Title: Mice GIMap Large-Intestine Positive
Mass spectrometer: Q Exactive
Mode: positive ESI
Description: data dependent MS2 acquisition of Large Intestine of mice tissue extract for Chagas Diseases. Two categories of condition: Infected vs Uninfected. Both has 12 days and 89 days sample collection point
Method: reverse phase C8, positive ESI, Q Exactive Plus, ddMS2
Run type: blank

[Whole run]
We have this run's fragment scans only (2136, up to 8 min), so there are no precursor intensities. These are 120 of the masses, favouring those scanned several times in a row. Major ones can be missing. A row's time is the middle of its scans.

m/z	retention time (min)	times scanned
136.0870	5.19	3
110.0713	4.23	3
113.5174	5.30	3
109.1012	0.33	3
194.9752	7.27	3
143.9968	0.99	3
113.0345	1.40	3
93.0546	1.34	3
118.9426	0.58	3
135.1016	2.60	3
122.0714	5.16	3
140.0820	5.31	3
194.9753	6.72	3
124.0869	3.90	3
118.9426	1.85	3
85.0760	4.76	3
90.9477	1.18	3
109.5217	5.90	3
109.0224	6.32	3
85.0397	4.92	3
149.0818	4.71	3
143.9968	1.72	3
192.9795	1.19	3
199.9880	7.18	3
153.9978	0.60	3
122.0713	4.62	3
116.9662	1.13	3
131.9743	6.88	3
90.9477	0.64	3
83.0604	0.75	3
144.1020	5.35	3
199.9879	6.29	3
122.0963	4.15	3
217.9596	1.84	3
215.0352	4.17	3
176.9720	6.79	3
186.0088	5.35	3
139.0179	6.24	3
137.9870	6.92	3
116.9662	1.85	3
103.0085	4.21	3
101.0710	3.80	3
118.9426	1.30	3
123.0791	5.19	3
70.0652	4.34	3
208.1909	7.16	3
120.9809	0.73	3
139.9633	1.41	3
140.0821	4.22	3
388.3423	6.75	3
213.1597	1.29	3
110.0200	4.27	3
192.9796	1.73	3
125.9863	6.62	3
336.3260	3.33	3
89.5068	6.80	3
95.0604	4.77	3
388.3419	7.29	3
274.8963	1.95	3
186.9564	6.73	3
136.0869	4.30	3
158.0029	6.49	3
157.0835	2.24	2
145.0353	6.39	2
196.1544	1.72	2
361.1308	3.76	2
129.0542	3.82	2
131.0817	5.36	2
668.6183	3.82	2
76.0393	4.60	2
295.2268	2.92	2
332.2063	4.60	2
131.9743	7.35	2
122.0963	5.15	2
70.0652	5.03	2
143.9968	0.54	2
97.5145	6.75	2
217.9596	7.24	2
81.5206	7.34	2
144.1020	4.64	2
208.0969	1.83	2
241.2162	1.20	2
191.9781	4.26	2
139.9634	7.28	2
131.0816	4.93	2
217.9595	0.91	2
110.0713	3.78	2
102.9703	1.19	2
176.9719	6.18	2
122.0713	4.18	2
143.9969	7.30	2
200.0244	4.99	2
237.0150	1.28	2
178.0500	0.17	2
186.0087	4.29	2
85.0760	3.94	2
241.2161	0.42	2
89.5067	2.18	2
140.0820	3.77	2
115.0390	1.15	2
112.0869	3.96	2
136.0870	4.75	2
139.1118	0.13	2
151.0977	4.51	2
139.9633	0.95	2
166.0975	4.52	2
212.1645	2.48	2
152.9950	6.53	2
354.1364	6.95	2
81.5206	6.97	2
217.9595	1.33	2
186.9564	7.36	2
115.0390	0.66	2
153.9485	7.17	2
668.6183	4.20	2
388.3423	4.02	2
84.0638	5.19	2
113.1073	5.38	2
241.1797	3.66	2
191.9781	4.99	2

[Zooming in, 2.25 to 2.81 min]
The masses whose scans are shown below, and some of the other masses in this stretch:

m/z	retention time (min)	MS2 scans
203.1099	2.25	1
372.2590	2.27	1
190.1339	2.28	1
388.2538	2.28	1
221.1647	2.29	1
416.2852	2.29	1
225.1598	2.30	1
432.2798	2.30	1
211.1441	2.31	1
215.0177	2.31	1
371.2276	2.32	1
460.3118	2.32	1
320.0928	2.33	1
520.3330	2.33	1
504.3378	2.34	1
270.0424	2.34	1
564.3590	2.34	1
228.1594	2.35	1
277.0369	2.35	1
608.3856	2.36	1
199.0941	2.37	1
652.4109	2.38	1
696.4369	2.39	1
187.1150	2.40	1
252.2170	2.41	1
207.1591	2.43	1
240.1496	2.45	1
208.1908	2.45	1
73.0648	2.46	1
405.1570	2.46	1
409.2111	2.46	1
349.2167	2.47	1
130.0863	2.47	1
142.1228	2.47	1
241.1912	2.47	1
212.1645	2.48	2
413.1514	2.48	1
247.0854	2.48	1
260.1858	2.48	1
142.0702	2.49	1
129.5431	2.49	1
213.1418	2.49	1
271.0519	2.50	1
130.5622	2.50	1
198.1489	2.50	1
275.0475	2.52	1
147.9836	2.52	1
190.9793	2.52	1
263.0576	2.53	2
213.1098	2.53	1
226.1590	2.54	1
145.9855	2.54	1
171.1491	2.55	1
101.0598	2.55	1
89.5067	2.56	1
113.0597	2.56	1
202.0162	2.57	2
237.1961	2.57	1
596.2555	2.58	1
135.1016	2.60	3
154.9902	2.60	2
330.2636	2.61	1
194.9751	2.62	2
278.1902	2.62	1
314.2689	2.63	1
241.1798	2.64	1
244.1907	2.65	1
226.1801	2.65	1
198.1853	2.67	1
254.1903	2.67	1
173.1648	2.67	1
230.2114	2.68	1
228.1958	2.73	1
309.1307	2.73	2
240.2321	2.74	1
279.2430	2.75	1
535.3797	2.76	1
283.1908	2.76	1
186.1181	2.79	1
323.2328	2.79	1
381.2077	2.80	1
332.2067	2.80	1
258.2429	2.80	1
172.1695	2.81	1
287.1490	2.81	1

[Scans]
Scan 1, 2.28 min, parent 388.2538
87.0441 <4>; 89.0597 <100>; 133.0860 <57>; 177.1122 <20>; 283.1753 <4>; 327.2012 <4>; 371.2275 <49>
[M+NH4]+ of C16H34O9: Octaethylene glycol, OCCOCCOCCOCCOCCOCCOCCOCCO. Estimated probability 0.92. Class: Organooxygen compounds.
Peaks:
- 87.0441: C4H7O2+
- 89.0597: C4H9O2+ from *CCOCCO
- 133.0860: C6H13O3+ from *CCOCCOCCO
- 177.1122: C8H17O4+ from *CCOCCOCCOCCO
- 283.1753: C12H27O7+ from *OCCOCCOCCOCCOCCOCCO
- 327.2012: C14H31O8+ from *OCCOCCOCCOCCOCCOCCOCCO
- 371.2275: C16H35O9+
Possible structures for C16H34O9 [M+NH4]+ (probability):
- Octaethylene glycol, OCCOCCOCCOCCOCCOCCOCCOCCO 0.92
- something else 0.08

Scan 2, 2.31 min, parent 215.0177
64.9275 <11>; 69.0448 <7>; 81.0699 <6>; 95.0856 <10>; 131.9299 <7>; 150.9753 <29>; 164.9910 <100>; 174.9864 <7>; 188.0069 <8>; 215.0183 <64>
No annotation.

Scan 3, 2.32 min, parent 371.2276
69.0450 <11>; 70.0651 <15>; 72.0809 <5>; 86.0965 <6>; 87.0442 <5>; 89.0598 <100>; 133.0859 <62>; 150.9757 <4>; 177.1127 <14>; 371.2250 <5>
Elutes with scan 1, and together they fit one molecule, C16H34O9, as [M+NH4]+ there and [M+H]+ here. Going by this scan only: Low-mass fragments fit 133.0859 C6H13O3+, 89.0598 C4H9O2+, 86.0965 C5H12N+, 70.0651 C4H8N+, 69.0450 C3H5N2+. Often a marker: 133.0859 (polyethylene glycol unit), 89.0598 (polyethylene glycol unit); isomers are possible.

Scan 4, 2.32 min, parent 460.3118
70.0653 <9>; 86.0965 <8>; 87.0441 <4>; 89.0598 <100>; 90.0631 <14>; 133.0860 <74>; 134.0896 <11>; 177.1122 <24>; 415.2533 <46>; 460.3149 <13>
[M+NH4]+ of C20H42O10; best candidate, uncertain: PEG-10EO, CCOCCOCCOCCOCCOCCOCCOCCOCCOCCO. Estimated probability 0.54. Class: Organooxygen compounds.
Peaks:
- 87.0441: C4H7O2+
- 89.0598: C4H9O2+
- 133.0860: C6H13O3+
- 177.1122: C8H17O4+
- 415.2533: C18H39O10+
- 460.3149: C20H46NO10+ precursor
Possible structures for C20H42O10 [M+NH4]+ (probability):
- PEG-10EO, CCOCCOCCOCCOCCOCCOCCOCCOCCOCCO 0.54
- something else 0.46

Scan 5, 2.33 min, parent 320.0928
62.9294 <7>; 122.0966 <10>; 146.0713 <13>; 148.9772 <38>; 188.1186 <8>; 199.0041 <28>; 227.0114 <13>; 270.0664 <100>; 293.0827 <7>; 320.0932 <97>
Low-mass fragments fit 146.0713 C8H8N3+, 122.0966 C8H12N+.

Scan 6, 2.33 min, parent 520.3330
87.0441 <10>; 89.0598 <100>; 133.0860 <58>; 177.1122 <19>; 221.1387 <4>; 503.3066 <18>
Putatively undecaethylene glycol (C22H46O12, [M+NH4]+): OCCOCCOCCOCCOCCOCCOCCOCCOCCOCCOCCO.
Peaks:
- 87.0441: C4H7O2+
- 89.0598: C4H9O2+ from *CCOCCO
- 133.0860: C6H13O3+ from *CCOCCOCCO
- 177.1122: C8H17O4+ from *CCOCCOCCOCCO
- 221.1387: C10H21O5+ from *CCOCCOCCOCCOCCO
- 503.3066: C22H47O12+

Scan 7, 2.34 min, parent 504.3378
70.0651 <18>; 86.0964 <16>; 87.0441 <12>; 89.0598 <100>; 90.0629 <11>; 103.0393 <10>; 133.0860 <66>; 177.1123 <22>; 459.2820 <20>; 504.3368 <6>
Tentative composition C22H50NO11+. Estimated probability 0.70.
Peaks:
- 87.0441: C4H7O2+
- 89.0598: C4H9O2+
- 103.0393: C4H7O3+
- 133.0860: C6H13O3+
- 177.1123: C8H17O4+
- 504.3368: C22H50NO11+ precursor

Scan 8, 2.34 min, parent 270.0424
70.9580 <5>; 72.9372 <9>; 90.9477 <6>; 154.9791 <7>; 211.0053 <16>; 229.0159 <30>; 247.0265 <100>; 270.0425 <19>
Likely metal adduct ion. Estimated probability 0.51.

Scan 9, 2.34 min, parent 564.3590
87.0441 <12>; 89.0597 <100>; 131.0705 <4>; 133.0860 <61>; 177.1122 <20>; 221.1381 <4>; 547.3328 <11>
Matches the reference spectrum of dodecaethylene glycol. Formula C24H50O13, ion [M+NH4]+, structure C(O)COCCOCCOCCOCCOCCOCCOCCOCCOCCOCCOCCO.
Peaks:
- 87.0441: C4H7O2+
- 89.0597: C4H9O2+ from *CCOCCO
- 131.0705: C6H11O3+
- 133.0860: C6H13O3+ from *CCOCCOCCO
- 177.1122: C8H17O4+ from *CCOCCOCCOCCO
- 221.1381: C10H21O5+ from *CCOCCOCCOCCOCCO
- 547.3328: C24H51O13+

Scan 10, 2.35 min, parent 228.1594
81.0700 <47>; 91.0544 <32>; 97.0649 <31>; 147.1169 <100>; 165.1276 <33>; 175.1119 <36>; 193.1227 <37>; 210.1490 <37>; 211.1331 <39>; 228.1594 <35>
Ion formula C12H22NO3+; adduct and structure open. Estimated probability 1.00.
Peaks:
- 81.0700: C6H9+
- 91.0544: C7H7+
- 97.0649: C6H9O+
- 147.1169: C11H15+
- 165.1276: C11H17O+
- 175.1119: C12H15O+
- 193.1227: C12H17O2+
- 210.1490: C12H20NO2+
- 211.1331: C12H19O3+
- 228.1594: C12H22NO3+ precursor

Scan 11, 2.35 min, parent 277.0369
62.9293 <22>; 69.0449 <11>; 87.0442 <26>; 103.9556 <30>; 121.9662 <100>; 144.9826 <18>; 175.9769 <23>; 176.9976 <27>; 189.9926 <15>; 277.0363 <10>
Low-mass fragments fit 87.0442 C4H7O2+, 69.0449 C3H5N2+.

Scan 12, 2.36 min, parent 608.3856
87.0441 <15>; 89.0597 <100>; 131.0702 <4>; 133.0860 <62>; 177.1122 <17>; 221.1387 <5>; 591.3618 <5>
Tentative: HO-PEG13-OH (C26H54O14, [M+NH4]+), C(COCCOCCOCCOCCOCCOCCO)OCCOCCOCCOCCOCCOCCO, or a close isomer.
Peaks:
- 87.0441: C4H7O2+
- 89.0597: C4H9O2+
- 133.0860: C6H13O3+
- 177.1122: C8H17O4+
- 221.1387: C10H21O5+

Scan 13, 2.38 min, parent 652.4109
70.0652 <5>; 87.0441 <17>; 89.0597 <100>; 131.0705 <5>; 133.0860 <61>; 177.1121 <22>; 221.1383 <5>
Tentative composition C28H62NO15+. Estimated probability 0.90. Class: Organooxygen compounds.
Peaks:
- 87.0441: C4H7O2+
- 89.0597: C4H9O2+
- 131.0705: C6H11O3+
- 133.0860: C6H13O3+
- 177.1121: C8H17O4+
- 221.1383: C10H21O5+

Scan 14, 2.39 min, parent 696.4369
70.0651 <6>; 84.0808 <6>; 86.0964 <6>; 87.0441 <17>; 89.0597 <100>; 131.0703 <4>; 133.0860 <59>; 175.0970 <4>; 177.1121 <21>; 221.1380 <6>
Likely HO-PEG15-OH, OCCOCCOCCOCCOCCOCCOCCOCCOCCOCCOCCOCCOCCOCCOCCO (C30H62O16, [M+NH4]+). Estimated probability 0.88. Class: Organooxygen compounds.
Peaks:
- 87.0441: C4H7O2+
- 89.0597: C4H9O2+ from *CCOCCO
- 131.0703: C6H11O3+
- 133.0860: C6H13O3+ from *CCOCCOCCO
- 175.0970: C8H15O4+
- 177.1121: C8H17O4+ from *CCOCCOCCOCCO
- 221.1380: C10H21O5+ from *CCOCCOCCOCCOCCO
Possible structures for C30H62O16 [M+NH4]+ (probability):
- HO-PEG15-OH, OCCOCCOCCOCCOCCOCCOCCOCCOCCOCCOCCOCCOCCOCCOCCO 0.88
- something else 0.12

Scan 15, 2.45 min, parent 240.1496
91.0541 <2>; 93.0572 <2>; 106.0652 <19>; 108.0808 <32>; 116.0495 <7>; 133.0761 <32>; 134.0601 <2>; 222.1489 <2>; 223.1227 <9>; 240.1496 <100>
Ditolylguanidine, C15H17N3, [M+H]+, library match (level 2). SMILES Cc1ccccc1N=C(N)Nc1ccccc1C No standard was run, so an isomer is possible. Compound class: Benzene and substituted derivatives.
Peaks:
- 91.0541: C7H7+ from *c1ccccc1C
- 106.0652: C7H8N+ from *Nc1ccccc1C
- 108.0808: C7H10N+ from *Nc1ccccc1C
- 116.0495: C8H6N+
- 133.0761: C8H9N2+ from *C(N)=Nc1ccccc1C
- 223.1227: C15H15N2+
- 240.1496: C15H18N3+ precursor

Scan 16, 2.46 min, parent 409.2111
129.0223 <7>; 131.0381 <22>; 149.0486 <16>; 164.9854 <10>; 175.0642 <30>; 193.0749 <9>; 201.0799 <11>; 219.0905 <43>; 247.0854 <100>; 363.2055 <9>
Likely metal adduct ion. Estimated probability 0.62.

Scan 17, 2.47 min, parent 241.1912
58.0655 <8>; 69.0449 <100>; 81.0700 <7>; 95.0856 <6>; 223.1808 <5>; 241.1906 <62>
Ion formula C13H25N2O2+; adduct and structure open. Estimated probability 0.98.
Peaks:
- 58.0655: C3H8N+
- 69.0449: C3H5N2+
- 81.0700: C6H9+
- 95.0856: C7H11+
- 223.1808: C13H23N2O+
- 241.1906: C13H25N2O2+ precursor

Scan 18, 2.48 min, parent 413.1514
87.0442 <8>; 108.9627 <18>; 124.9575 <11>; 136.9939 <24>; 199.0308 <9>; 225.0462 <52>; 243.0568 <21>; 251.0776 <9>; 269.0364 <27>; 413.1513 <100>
Low-mass fragments fit 87.0442 C4H7O2+.

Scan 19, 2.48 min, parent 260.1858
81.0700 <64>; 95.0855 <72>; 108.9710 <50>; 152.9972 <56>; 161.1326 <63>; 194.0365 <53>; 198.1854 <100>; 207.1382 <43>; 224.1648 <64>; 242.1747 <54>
Ion formula C13H26NO4+; adduct and structure open. Estimated probability 0.99.
Peaks:
- 81.0700: C6H9+
- 95.0855: C7H11+
- 161.1326: C12H17+
- 198.1854: C12H24NO+
- 207.1382: C13H19O2+
- 224.1648: C13H22NO2+
- 242.1747: C13H24NO3+

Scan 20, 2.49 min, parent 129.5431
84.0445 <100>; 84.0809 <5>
No confident match or formula.

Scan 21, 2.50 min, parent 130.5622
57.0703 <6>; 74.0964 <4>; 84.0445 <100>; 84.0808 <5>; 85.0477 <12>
Unassigned.

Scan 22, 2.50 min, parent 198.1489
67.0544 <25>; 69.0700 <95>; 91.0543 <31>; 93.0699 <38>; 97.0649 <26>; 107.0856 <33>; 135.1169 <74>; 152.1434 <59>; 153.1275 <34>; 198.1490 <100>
Ion formula C11H20NO2+; adduct and structure open. Estimated probability 1.00.
Peaks:
- 67.0544: C5H7+
- 69.0700: C5H9+
- 91.0543: C7H7+
- 93.0699: C7H9+
- 97.0649: C6H9O+
- 107.0856: C8H11+
- 135.1169: C10H15+
- 152.1434: C10H18N+
- 153.1275: C10H17O+
- 198.1490: C11H20NO2+ precursor

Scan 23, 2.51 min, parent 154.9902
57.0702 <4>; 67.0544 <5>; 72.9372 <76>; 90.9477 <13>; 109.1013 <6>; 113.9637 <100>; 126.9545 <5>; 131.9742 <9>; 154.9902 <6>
Likely inorganic or metal-containing ion. Estimated probability 0.80.

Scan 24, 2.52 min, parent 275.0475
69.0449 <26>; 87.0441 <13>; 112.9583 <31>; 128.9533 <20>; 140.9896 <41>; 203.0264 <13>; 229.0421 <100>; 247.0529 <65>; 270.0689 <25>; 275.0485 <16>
Neutral losses: CO to 247.0529, CH2O2 to 229.0421. Low-mass fragments fit 69.0449 C3H5N2+.

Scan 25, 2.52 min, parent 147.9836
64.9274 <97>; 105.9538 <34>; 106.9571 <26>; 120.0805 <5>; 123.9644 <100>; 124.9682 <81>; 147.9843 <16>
Likely inorganic or metal-containing ion. Estimated probability 0.80.

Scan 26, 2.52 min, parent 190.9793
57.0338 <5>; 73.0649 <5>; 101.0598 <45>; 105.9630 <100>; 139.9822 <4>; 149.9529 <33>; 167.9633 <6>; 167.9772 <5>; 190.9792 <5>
Likely inorganic or metal-containing ion. Estimated probability 0.80.

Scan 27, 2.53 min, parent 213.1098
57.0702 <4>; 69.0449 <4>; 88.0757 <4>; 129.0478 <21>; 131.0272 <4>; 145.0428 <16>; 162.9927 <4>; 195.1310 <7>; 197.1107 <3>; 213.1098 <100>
Tentative composition C9H18NaO4+. Another ion of the same compound would help confirm this.

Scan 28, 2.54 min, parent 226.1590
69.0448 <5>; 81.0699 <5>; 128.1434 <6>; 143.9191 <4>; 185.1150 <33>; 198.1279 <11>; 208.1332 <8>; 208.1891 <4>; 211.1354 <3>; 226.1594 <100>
Neutral losses: C2H4 to 198.1279. Low-mass fragments fit 81.0699 C6H9+.

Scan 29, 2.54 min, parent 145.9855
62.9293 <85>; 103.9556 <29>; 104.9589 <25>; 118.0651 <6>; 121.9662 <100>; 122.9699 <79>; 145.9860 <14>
Likely inorganic or metal-containing ion. Estimated probability 0.80.

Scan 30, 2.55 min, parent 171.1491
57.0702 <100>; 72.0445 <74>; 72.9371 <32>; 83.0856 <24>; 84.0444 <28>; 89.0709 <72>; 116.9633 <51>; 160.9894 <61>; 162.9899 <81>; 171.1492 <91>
Ion C9H19N2O+, likely [M+H]+ of C9H18N2O; structure open. Estimated probability 0.87.
Peaks:
- 57.0702: C4H9+
- 72.0445: C3H6NO+
- 83.0856: C6H11+
- 84.0444: C4H6NO+
- 89.0709: C3H9N2O+
- 171.1492: C9H19N2O+ precursor

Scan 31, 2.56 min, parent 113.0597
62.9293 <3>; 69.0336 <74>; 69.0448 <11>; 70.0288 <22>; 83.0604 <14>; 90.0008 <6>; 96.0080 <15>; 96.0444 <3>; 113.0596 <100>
Ion formula C6H9O2+; adduct and structure open. This scan alone may not settle the call. Estimated probability 0.97.
Peaks:
- 69.0336: C4H5O+
- 113.0596: C6H9O2+ precursor
Possible structures for C6H10O3 [M+H-H2O]+ (probability):
- (Hydroxyethyl)methacrylate, C=C(C)C(=O)OCCO 0.44
- something else 0.56

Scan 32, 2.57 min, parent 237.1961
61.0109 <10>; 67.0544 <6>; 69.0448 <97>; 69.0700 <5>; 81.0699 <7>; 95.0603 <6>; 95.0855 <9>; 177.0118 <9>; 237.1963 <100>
Ion C14H25N2O+, likely [M+H]+ of C14H24N2O; structure open. Estimated probability 0.93.
Peaks:
- 67.0544: C5H7+
- 69.0448: C3H5N2+
- 69.0700: C5H9+
- 81.0699: C6H9+
- 95.0603: C5H7N2+
- 95.0855: C7H11+
- 237.1963: C14H25N2O+ precursor

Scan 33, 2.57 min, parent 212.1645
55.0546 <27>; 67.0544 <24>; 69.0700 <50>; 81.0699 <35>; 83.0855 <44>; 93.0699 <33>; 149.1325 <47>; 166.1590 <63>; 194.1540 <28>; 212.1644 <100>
Level 3: related to the [M+H-H2O]+ ion of Dodecanedioic acid, O=C(O)CCCCCCCCCCC(=O)O, with +HN -O (-0.9840 Da). That gives C12H22NO2+. The scaffold is a hypothesis.
Peaks:
- 55.0546: C4H7+
- 67.0544: C5H7+
- 69.0700: C5H9+
- 81.0699: C6H9+
- 83.0855: C6H11+
- 93.0699: C7H9+
- 149.1325: C11H17+
- 166.1590: C11H20N+
- 212.1644: C12H22NO2+ precursor

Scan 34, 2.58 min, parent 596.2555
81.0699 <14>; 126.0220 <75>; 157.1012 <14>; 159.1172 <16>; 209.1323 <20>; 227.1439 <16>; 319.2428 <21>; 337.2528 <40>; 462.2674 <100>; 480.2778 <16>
Tentative composition C26H46NO10S2+. Estimated probability 0.90. Class: Steroids and steroid derivatives.
Peaks:
- 81.0699: C6H9+
- 126.0220: C2H8NO3S+
- 157.1012: C12H13+
- 159.1172: C12H15+
- 209.1323: C16H17+
- 227.1439: C16H19O+
- 319.2428: C24H31+
- 337.2528: C24H33O+

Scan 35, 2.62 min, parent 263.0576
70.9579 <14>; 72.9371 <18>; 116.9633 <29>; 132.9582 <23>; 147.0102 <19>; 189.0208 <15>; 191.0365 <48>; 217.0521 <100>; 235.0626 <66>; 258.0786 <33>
Likely iron adduct ion: FeC9H19O5+. Estimated probability 0.91.

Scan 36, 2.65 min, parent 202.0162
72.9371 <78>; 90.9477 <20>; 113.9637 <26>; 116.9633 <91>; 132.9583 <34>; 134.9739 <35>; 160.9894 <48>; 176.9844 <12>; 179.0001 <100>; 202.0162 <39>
Likely inorganic or metal-containing ion. Estimated probability 0.80.

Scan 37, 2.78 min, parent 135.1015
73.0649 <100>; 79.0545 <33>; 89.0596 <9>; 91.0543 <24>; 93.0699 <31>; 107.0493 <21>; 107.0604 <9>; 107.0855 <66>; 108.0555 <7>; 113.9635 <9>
[M+H]+ of C6H14O3; best candidate, uncertain: 2-(2-Ethoxyethoxy)ethanol, CCOCCOCCO.

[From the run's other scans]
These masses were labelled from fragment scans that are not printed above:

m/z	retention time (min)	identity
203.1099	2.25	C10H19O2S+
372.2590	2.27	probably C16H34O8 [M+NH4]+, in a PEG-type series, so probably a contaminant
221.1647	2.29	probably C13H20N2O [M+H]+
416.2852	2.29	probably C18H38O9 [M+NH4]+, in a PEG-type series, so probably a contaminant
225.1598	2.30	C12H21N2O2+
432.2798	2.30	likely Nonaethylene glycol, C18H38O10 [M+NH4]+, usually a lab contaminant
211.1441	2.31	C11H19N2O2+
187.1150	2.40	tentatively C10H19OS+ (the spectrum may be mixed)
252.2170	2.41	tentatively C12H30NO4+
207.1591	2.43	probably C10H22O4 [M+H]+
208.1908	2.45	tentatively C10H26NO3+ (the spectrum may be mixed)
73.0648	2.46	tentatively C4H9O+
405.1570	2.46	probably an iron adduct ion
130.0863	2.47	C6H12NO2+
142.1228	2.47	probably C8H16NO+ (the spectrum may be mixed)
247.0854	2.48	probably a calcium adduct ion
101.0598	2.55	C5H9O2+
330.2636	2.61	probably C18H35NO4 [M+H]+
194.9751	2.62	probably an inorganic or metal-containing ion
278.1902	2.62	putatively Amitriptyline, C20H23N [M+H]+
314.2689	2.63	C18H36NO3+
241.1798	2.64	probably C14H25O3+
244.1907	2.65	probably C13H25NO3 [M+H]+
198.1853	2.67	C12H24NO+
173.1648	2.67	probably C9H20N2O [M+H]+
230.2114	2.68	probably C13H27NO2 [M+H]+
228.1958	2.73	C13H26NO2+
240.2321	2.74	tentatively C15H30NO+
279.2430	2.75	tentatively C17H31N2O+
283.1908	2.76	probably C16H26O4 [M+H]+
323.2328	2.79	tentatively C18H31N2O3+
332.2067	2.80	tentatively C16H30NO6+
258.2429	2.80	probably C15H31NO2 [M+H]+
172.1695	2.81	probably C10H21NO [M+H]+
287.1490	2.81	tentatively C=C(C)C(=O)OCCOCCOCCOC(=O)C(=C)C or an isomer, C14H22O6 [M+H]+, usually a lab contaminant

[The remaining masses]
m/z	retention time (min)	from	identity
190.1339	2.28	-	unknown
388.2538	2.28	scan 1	Octaethylene glycol, C16H34O9 [M+NH4]+, usually a lab contaminant
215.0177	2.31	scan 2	unknown
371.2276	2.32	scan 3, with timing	probably [M+H]+ of the molecule that gives 388.2538 (Octaethylene glycol), usually a lab contaminant
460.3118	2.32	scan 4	tentatively PEG-10EO, C20H42O10 [M+NH4]+, usually a lab contaminant
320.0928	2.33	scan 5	unknown
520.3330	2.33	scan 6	putatively undecaethylene glycol, C22H46O12 [M+NH4]+, usually a lab contaminant
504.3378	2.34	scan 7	tentatively C22H50NO11+, in a PEG-type series, so probably a contaminant
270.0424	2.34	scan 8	probably a metal adduct ion
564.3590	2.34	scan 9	putatively dodecaethylene glycol, C24H50O13 [M+NH4]+, usually a lab contaminant
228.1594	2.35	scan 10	C12H22NO3+
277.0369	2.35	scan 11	unknown
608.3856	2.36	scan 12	tentatively HO-PEG13-OH or an isomer, C26H54O14 [M+NH4]+, usually a lab contaminant
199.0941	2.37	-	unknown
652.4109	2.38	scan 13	tentatively C28H62NO15+, in a PEG-type series, so probably a contaminant
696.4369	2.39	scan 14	likely HO-PEG15-OH, C30H62O16 [M+NH4]+, usually a lab contaminant
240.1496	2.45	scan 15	putatively Ditolylguanidine, C15H17N3 [M+H]+, usually a lab contaminant
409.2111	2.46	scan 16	probably a metal adduct ion
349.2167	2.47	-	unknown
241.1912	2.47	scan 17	C13H25N2O2+
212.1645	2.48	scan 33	C12H22NO2+
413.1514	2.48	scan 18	unknown
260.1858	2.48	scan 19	C13H26NO4+
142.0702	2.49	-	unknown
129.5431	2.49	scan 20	unknown
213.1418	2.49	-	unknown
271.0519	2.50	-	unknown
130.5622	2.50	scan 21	unknown
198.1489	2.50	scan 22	C11H20NO2+
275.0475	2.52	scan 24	unknown
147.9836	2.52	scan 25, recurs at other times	probably an inorganic or metal-containing ion (perhaps background, or a peak's tail)
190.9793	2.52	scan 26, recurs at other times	probably an inorganic or metal-containing ion (perhaps background, or a peak's tail)
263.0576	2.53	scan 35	probably an iron adduct ion
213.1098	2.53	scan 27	tentatively C9H18NaO4+
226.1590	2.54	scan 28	unknown
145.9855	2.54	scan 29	probably an inorganic or metal-containing ion
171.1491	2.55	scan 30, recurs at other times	probably C9H18N2O [M+H]+ (perhaps background, or a peak's tail)
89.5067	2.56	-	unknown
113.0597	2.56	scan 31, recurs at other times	probably C6H9O2+ (perhaps background, or a peak's tail)
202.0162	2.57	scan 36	probably an inorganic or metal-containing ion
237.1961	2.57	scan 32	probably C14H24N2O [M+H]+
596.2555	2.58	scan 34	tentatively C26H46NO10S2+
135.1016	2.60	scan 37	tentatively 2-(2-Ethoxyethoxy)ethanol, C6H14O3 [M+H]+, usually a lab contaminant
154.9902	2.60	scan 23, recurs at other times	probably an inorganic or metal-containing ion (perhaps background, or a peak's tail)
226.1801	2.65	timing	probably [M+H-H2O]+ of the molecule that gives 244.1907 (C13H25NO3)
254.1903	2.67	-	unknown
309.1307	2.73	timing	probably [M+Na]+ of the molecule that gives 287.1490 (tentatively C=C(C)C(=O)OCCOCCOCCOC(=O)C(=C)C or an isomer), usually a lab contaminant
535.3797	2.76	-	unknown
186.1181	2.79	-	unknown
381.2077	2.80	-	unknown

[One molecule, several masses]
- At 2.28 min, 2 masses probably come from one molecule, Octaethylene glycol (C16H34O9), usually a lab contaminant: 388.2538 [M+NH4]+ and 371.2276 [M+H]+.
- At 2.65 min, 2 masses probably come from one molecule, C13H25NO3: 244.1907 [M+H]+ and 226.1801 [M+H-H2O]+.
- At 2.81 min, 2 masses probably come from one molecule, tentatively C=C(C)C(=O)OCCOCCOCCOC(=O)C(=C)C or an isomer (C14H22O6), usually a lab contaminant: 287.1490 [M+H]+ and 309.1307 [M+Na]+.